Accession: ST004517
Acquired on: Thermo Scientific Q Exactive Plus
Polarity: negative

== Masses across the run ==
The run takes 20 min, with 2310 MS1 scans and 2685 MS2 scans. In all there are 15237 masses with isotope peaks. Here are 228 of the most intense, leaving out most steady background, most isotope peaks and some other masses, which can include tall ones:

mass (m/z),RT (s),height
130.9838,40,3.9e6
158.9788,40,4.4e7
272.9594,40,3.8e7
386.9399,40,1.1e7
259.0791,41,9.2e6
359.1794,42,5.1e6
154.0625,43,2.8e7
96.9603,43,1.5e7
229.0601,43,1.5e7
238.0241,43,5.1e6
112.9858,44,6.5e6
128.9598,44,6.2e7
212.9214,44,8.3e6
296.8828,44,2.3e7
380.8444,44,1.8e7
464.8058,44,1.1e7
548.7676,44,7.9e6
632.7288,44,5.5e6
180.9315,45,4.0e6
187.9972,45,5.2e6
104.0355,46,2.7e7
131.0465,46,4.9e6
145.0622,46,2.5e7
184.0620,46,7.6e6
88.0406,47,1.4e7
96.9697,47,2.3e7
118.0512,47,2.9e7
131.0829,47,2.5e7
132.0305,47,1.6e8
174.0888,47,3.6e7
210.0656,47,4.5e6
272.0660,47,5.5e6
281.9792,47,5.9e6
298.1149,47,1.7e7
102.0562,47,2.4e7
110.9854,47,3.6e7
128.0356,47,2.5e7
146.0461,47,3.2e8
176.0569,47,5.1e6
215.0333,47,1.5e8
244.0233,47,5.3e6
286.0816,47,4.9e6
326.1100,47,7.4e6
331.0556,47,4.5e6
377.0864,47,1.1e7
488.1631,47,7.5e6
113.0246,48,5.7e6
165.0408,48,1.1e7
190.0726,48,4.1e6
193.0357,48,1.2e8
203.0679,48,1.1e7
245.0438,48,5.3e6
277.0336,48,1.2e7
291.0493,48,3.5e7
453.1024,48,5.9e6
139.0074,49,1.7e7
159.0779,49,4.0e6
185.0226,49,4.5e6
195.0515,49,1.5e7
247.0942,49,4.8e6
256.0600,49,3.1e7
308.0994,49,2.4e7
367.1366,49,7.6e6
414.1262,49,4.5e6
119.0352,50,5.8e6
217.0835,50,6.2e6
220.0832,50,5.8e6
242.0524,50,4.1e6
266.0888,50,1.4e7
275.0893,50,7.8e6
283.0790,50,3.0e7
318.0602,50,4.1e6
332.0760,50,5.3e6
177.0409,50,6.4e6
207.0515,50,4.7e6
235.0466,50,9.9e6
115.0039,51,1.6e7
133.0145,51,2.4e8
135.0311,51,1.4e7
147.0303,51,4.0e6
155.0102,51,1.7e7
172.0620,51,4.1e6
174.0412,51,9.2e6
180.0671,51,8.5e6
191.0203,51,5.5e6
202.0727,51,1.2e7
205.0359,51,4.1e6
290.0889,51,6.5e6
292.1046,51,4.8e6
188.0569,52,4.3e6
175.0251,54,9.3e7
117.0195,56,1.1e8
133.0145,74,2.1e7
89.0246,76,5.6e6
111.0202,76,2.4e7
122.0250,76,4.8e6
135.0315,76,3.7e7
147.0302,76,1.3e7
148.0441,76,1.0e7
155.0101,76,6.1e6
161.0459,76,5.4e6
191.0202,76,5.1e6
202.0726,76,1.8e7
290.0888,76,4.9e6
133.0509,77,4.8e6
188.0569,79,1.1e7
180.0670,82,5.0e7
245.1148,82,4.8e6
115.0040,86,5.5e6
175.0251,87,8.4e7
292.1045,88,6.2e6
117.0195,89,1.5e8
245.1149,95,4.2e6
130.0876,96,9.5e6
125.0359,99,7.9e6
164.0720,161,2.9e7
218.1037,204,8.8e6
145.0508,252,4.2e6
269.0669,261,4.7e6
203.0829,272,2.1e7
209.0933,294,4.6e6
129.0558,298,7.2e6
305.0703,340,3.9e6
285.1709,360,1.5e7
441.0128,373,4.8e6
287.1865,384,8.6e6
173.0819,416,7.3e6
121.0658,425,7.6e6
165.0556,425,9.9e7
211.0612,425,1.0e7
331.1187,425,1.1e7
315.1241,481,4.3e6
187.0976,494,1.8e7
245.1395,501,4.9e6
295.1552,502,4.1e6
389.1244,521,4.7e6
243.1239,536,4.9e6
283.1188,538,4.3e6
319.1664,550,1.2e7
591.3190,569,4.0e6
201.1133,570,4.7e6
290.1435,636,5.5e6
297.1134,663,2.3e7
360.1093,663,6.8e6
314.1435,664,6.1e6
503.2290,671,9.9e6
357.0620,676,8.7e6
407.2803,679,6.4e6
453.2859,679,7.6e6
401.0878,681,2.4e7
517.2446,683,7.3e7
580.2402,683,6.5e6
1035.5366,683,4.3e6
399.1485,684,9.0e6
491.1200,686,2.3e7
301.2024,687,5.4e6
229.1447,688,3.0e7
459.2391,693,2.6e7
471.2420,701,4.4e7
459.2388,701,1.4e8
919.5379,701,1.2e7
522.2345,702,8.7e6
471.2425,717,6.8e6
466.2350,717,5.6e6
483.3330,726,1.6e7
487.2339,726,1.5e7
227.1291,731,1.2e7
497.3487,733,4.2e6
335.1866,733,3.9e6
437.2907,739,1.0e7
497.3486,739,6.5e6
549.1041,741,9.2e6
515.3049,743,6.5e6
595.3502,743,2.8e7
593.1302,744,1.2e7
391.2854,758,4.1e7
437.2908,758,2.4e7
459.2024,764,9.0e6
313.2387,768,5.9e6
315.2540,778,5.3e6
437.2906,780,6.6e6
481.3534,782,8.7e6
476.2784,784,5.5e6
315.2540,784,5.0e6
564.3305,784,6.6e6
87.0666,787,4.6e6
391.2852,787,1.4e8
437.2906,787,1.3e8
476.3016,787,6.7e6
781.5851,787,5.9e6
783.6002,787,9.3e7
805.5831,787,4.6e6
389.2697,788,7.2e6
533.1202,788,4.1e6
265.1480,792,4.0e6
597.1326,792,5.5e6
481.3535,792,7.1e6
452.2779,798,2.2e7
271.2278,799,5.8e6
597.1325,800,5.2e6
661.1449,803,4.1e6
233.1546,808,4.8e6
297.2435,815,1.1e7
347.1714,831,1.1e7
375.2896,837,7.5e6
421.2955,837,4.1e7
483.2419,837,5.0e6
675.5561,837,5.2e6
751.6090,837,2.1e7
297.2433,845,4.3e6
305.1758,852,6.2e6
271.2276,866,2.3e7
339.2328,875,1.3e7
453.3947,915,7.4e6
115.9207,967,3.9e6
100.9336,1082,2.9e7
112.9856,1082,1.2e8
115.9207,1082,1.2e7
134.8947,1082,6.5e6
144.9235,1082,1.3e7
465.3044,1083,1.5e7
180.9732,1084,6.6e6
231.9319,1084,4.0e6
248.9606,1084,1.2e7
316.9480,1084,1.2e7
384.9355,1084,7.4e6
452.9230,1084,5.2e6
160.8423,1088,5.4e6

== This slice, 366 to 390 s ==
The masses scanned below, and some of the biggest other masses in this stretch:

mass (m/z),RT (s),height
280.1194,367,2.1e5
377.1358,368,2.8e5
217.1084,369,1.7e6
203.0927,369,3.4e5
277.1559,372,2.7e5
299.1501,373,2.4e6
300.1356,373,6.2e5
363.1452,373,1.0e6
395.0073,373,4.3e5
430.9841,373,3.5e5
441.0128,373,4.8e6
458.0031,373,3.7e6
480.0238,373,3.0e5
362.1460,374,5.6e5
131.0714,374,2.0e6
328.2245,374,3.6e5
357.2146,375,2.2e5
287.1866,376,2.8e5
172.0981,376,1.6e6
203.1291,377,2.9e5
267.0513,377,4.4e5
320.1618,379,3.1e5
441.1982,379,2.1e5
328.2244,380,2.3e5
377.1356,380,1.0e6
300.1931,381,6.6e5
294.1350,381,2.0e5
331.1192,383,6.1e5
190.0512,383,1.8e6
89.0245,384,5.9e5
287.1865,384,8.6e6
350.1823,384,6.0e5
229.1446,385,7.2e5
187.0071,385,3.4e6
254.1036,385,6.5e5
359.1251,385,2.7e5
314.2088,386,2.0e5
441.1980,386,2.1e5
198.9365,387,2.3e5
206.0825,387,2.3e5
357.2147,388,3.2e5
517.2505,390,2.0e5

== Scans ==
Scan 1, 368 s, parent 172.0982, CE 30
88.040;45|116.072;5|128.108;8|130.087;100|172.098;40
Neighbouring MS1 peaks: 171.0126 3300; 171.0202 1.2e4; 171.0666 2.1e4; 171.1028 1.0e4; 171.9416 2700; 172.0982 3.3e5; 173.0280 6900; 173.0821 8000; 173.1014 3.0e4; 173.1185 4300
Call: C8H14NO3-; most likely C8H15NO3 as [M-H]-. No structure assigned. Class: Carboxylic acids and derivatives.
Peak formulas, by exact mass: 172.098 C8H14NO3- (precursor); 130.087 C6H12NO2- (loss of C2H2O); 128.108 C7H14NO- (loss of CO2); 116.072 C5H10NO2- (loss of C3H4O); 88.040 C3H6NO2- (loss of C5H8O)
Structure candidates for C8H15NO3 [M-H]-, most likely first: N-acetyl-l-leucine, CC(=O)NC(CC(C)C)C(=O)O: 0.44; N-Acetyl-allo-isoleucine, CCC(C)C(NC(C)=O)C(=O)O: 0.08; none of these: 0.48

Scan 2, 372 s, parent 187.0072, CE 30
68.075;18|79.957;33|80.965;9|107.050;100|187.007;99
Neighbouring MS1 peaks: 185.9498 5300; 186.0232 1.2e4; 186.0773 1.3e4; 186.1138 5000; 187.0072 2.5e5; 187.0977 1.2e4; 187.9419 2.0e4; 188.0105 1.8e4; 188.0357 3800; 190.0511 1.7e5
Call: Likely p-Cresol sulfate, Cc1ccc(OS(=O)(=O)O)cc1 (C7H8O4S, [M-H]-). Class: Organic sulfuric acids and derivatives.
Peak formulas, by exact mass: 187.007 C7H7O4S- (precursor); 107.050 C7H7O- (piece *Oc1ccc(C)cc1); 80.965 HO3S-
Structure candidates for C7H8O4S [M-H]-, most likely first: p-Cresol sulfate, Cc1ccc(OS(=O)(=O)O)cc1: 0.72; o-cresol sulfate, Cc1ccccc1OS(=O)(=O)O: 0.05; none of these: 0.23

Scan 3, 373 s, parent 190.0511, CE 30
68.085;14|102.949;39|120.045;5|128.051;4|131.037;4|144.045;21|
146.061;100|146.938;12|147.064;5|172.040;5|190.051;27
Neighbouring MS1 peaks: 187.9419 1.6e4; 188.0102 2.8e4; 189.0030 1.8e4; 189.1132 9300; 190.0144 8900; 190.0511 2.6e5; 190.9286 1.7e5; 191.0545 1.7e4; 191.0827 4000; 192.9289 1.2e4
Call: Ion formula C10H8NO3-; adduct and structure open. Class: Indoles and derivatives.
Peak formulas, by exact mass: 190.051 C10H8NO3- (precursor); 172.040 C10H6NO2- (loss of H2O); 146.061 C9H8NO- (loss of CO2); 144.045 C9H6NO- (loss of CH2O2); 120.045 C7H6NO- (loss of C3H2O2)

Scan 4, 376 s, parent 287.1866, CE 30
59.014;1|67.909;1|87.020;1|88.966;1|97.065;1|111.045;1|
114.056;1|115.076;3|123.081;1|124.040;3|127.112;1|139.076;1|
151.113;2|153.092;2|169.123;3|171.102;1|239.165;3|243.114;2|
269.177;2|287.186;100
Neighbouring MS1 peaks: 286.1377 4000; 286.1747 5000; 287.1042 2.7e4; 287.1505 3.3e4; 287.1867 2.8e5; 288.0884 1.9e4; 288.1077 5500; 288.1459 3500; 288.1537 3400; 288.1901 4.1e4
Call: Tentative composition C15H27O5-.
Peak formulas, by exact mass: 287.186 C15H27O5- (precursor); 239.165 C14H23O3- (loss of CH4O2); 171.102 C9H15O3-; 169.123 C10H17O2-; 153.092 C9H13O2-; 151.113 C10H15O-; 139.076 C8H11O2-; 127.112 C8H15O-; 123.081 C8H11O-; 115.076 C6H11O2-; 111.045 C6H7O2-; 97.065 C6H9O-; 59.014 C2H3O2-

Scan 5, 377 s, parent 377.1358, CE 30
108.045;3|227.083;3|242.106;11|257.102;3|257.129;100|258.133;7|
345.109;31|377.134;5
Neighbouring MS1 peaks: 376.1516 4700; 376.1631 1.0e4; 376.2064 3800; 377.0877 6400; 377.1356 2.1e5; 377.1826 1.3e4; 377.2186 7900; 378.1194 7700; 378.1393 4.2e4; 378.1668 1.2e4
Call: Tentative composition C18H21N2O7-.
Peak formulas, by exact mass: 377.134 C18H21N2O7- (precursor); 345.109 C17H17N2O6- (loss of CH4O); 257.129 C15H17N2O2-; 242.106 C14H14N2O2-•

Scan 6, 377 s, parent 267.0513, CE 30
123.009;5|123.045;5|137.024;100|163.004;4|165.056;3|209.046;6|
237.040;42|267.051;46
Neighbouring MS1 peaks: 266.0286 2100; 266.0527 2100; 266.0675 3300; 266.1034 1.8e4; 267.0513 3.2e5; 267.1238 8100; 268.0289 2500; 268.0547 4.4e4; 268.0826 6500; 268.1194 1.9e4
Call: C12H11O7-; most likely C12H12O7 as [M-H]-. No structure assigned.
Peak formulas, by exact mass: 267.051 C12H11O7- (precursor); 237.040 C11H9O6- (loss of CH2O); 209.046 C10H9O5- (loss of C2H2O2); 137.024 C7H5O3-; 123.045 C7H7O2-

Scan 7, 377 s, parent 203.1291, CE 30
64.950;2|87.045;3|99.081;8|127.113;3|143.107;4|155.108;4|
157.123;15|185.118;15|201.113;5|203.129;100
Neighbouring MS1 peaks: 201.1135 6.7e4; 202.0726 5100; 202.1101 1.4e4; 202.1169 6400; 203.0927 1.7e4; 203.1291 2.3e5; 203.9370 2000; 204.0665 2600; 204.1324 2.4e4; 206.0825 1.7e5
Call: Ion formula C10H19O4-; adduct and structure open.
Peak formulas, by exact mass: 203.129 C10H19O4- (precursor); 185.118 C10H17O3- (loss of H2O); 157.123 C9H17O2- (loss of CH2O2); 155.108 C9H15O2- (loss of CH4O2); 143.107 C8H15O2- (loss of C2H4O2); 127.113 C8H15O- (loss of C2H4O3); 99.081 C6H11O-; 87.045 C4H7O2-

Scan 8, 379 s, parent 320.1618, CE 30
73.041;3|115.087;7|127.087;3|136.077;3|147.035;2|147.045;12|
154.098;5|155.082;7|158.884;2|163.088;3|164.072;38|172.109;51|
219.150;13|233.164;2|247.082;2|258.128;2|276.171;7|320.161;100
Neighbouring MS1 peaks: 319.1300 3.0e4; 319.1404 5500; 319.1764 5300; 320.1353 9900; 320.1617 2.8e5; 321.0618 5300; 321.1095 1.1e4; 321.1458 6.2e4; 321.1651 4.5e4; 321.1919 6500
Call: Ion formula C16H22N3O4-; adduct and structure open.
Peak formulas, by exact mass: 320.161 C16H22N3O4- (precursor); 276.171 C15H22N3O2- (loss of CO2); 219.150 C13H19N2O-; 172.109 C7H14N3O2-; 164.072 C9H10NO2-; 163.088 C9H11N2O-; 155.082 C7H11N2O2-; 154.098 C7H12N3O-; 147.045 C9H7O2-; 136.077 C8H10NO-; 127.087 C6H11N2O-; 115.087 C5H11N2O-; 73.041 C2H5N2O-

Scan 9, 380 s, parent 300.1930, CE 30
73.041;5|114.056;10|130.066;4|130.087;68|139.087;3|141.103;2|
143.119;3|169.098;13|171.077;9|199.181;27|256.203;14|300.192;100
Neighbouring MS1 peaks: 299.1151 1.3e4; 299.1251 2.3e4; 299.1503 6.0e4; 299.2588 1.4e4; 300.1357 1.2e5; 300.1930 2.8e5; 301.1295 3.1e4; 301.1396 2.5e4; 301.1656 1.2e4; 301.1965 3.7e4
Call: C14H26N3O4-; most likely C14H27N3O4 as [M-H]-. No structure assigned.
Peak formulas, by exact mass: 300.192 C14H26N3O4- (precursor); 256.203 C13H26N3O2- (loss of CO2); 199.181 C11H23N2O-; 171.077 C7H11N2O3-; 169.098 C8H13N2O2-; 143.119 C7H15N2O-; 130.087 C6H12NO2-; 130.066 C9H8N-; 114.056 C5H8NO2-; 73.041 C2H5N2O-

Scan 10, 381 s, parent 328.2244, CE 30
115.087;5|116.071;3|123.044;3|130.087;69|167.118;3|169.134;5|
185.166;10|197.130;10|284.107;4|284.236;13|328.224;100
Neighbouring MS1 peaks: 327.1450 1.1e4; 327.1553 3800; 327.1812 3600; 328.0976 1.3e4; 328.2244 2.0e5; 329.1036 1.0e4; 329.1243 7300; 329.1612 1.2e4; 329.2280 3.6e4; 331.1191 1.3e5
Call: C16H30N3O4-; most likely C16H31N3O4 as [M-H]-. No structure assigned.
Peak formulas, by exact mass: 328.224 C16H30N3O4- (precursor); 284.236 C15H30N3O2- (loss of CO2); 197.130 C10H17N2O2-; 185.166 C10H21N2O-; 169.134 C9H17N2O-; 130.087 C6H12NO2-; 116.071 C5H10NO2-; 115.087 C5H11N2O-
Structure candidates for C16H31N3O4 [M-H]-, most likely first: Val-Val-Ile, CCC(C)C(NC(=O)C(NC(=O)C(N)C(C)C)C(C)C)C(=O)O: 0.10; Val-Val-Leu, CC(C)CC(NC(=O)C(NC(=O)C(N)C(C)C)C(C)C)C(=O)O: 0.09; none of these: 0.81

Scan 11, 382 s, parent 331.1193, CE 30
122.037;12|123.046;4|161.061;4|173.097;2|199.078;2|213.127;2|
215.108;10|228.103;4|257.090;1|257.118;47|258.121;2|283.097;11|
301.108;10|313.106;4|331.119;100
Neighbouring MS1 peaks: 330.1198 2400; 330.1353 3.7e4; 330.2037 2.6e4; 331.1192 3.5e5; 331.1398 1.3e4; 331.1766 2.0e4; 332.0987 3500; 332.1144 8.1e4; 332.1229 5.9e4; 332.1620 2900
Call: C18H19O6-; most likely C18H20O6 as [M-H]-. No structure assigned.
Peak formulas, by exact mass: 331.119 C18H19O6- (precursor); 301.108 C17H17O5- (loss of CH2O); 283.097 C17H15O4- (loss of CH4O2); 257.118 C16H17O3- (loss of C2H2O3); 215.108 C14H15O2-; 173.097 C12H13O-; 161.061 C10H9O2-; 123.046 C7H7O2-; 122.037 C7H6O2-•

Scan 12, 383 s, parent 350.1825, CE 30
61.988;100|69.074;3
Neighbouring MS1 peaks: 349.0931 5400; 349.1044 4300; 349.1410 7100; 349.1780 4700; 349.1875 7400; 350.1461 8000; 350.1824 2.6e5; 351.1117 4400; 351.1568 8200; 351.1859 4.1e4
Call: Tentative composition C15H28NO8-.

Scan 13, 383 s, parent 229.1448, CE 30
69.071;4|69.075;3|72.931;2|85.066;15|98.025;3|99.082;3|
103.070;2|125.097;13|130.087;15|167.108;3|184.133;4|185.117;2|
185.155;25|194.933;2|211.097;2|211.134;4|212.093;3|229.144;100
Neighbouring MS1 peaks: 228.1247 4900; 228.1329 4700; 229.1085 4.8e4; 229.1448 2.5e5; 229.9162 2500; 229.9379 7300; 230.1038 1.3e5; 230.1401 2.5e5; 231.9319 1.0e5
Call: Ion formula C12H21O4-; adduct and structure open.
Peak formulas, by exact mass: 229.144 C12H21O4- (precursor); 211.134 C12H19O3- (loss of H2O); 185.155 C11H21O2- (loss of CO2); 167.108 C10H15O2- (loss of C2H6O2); 125.097 C8H13O-; 99.082 C6H11O-; 85.066 C5H9O-; 69.071 C5H9-

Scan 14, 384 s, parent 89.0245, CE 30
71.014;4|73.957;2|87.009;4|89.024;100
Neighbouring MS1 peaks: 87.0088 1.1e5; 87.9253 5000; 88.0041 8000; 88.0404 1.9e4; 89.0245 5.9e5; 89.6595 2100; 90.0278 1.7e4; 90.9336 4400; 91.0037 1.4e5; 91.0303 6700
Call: [M-H]- of C3H6O3; best candidate, uncertain: Lactic acid, CC(O)C(=O)O.

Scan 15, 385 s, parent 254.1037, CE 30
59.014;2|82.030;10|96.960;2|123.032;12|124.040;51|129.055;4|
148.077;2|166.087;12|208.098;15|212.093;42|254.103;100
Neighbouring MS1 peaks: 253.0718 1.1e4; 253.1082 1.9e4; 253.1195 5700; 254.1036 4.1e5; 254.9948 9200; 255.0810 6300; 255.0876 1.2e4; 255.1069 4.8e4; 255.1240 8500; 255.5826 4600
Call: Ion formula C12H16NO5-; adduct and structure open.
Peak formulas, by exact mass: 254.103 C12H16NO5- (precursor); 212.093 C10H14NO4- (loss of C2H2O); 208.098 C11H14NO3- (loss of CH2O2); 166.087 C9H12NO2- (loss of C3H4O3); 129.055 C6H9O3-; 124.040 C6H6NO2-; 123.032 C6H5NO2-•; 82.030 C4H4NO-

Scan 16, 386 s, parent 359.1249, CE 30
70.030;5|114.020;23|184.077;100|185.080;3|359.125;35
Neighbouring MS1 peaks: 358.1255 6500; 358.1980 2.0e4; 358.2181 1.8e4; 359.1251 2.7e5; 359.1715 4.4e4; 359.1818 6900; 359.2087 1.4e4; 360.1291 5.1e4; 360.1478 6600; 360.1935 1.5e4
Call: Tentative composition C18H19N2O6-.
Peak formulas, by exact mass: 359.125 C18H19N2O6- (precursor); 184.077 C12H10NO-; 114.020 C4H4NO3-; 70.030 C3H4NO-

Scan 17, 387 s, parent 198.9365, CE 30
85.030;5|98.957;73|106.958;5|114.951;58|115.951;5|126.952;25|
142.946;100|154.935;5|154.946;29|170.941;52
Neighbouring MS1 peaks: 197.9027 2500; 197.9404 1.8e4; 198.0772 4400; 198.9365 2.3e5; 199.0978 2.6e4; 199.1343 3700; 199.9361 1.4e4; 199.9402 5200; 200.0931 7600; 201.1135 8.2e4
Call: Likely inorganic or metal-containing ion.

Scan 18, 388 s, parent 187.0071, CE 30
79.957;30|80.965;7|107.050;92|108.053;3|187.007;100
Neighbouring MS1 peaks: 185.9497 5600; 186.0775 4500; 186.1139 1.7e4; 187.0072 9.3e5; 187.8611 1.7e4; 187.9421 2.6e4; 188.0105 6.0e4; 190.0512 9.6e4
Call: Likely p-Cresol sulfate, Cc1ccc(OS(=O)(=O)O)cc1 (C7H8O4S, [M-H]-). Class: Organic sulfuric acids and derivatives.
Peak formulas, by exact mass: 187.007 C7H7O4S- (precursor); 107.050 C7H7O- (piece *Oc1ccc(C)cc1); 80.965 HO3S-
Structure candidates for C7H8O4S [M-H]-, most likely first: p-Cresol sulfate, Cc1ccc(OS(=O)(=O)O)cc1: 0.74; o-cresol sulfate, Cc1ccccc1OS(=O)(=O)O: 0.05; none of these: 0.21

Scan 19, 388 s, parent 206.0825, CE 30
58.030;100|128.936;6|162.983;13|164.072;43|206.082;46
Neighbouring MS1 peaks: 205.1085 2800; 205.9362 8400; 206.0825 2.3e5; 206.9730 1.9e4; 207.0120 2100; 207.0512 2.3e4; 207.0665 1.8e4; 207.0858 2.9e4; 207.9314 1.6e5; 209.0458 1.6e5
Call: C11H12NO3-; most likely C11H13NO3 as [M-H]-. No structure assigned.
Peak formulas, by exact mass: 206.082 C11H12NO3- (precursor); 164.072 C9H10NO2- (loss of C2H2O); 58.030 C2H4NO-
Structure candidates for C11H13NO3 [M-H]-, most likely first: 3-acetamido-3-phenylpropanoic acid, CC(=O)NC(CC(=O)O)c1ccccc1: 0.19; N-acetylphenylalanine, CC(=O)NC(Cc1ccccc1)C(=O)O: 0.07; none of these: 0.74

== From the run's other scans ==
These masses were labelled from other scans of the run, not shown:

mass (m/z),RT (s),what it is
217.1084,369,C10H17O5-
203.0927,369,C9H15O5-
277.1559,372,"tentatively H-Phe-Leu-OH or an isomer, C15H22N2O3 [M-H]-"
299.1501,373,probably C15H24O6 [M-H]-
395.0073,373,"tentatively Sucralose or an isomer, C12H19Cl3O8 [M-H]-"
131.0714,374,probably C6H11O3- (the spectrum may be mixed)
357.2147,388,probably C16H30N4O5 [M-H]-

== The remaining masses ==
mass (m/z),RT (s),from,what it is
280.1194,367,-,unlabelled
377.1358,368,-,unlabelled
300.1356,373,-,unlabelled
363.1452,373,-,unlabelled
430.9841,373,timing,probably [M+Cl]- of the molecule that gives 395.0073 (tentatively Sucralose or an isomer)
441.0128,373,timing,probably [M+HCOO]- of the molecule that gives 395.0073 (tentatively Sucralose or an isomer)
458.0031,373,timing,probably [M+NO3]- of the molecule that gives 395.0073 (tentatively Sucralose or an isomer)
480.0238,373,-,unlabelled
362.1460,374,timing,probably [M+NO3]- of the molecule that gives 299.1501 (C15H24O6)
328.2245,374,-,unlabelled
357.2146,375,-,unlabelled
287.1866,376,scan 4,tentatively C15H27O5-
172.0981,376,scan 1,probably C8H15NO3 [M-H]-
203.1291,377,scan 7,C10H19O4-
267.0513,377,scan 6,probably C12H12O7 [M-H]-
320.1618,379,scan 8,C16H22N3O4-
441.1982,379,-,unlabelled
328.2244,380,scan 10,probably C16H31N3O4 [M-H]-
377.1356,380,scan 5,tentatively C18H21N2O7-
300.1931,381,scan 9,probably C14H27N3O4 [M-H]-
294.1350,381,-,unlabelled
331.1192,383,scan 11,probably C18H20O6 [M-H]-
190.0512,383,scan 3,C10H8NO3-
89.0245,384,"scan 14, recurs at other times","tentatively Lactic acid, C3H6O3 [M-H]- (perhaps background, or a peak's tail)"
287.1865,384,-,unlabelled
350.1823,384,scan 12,tentatively C15H28NO8-
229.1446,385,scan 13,C12H21O4-
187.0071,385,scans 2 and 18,"likely p-Cresol sulfate, C7H8O4S [M-H]-"
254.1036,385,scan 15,C12H16NO5-
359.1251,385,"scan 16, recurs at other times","tentatively C18H19N2O6- (perhaps background, or a peak's tail)"
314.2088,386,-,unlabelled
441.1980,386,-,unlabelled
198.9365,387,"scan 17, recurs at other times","probably an inorganic or metal-containing ion (perhaps background, or a peak's tail)"
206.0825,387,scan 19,probably C11H13NO3 [M-H]-
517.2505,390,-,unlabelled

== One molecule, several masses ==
- At 373 s, 4 masses probably come from one molecule, tentatively Sucralose or an isomer (C12H19Cl3O8): 395.0073 [M-H]-, 441.0128 [M+HCOO]-, 430.9841 [M+Cl]- and 458.0031 [M+NO3]-.
- At 373 s, 2 masses probably come from one molecule, C15H24O6: 299.1501 [M-H]- and 362.1460 [M+NO3]-.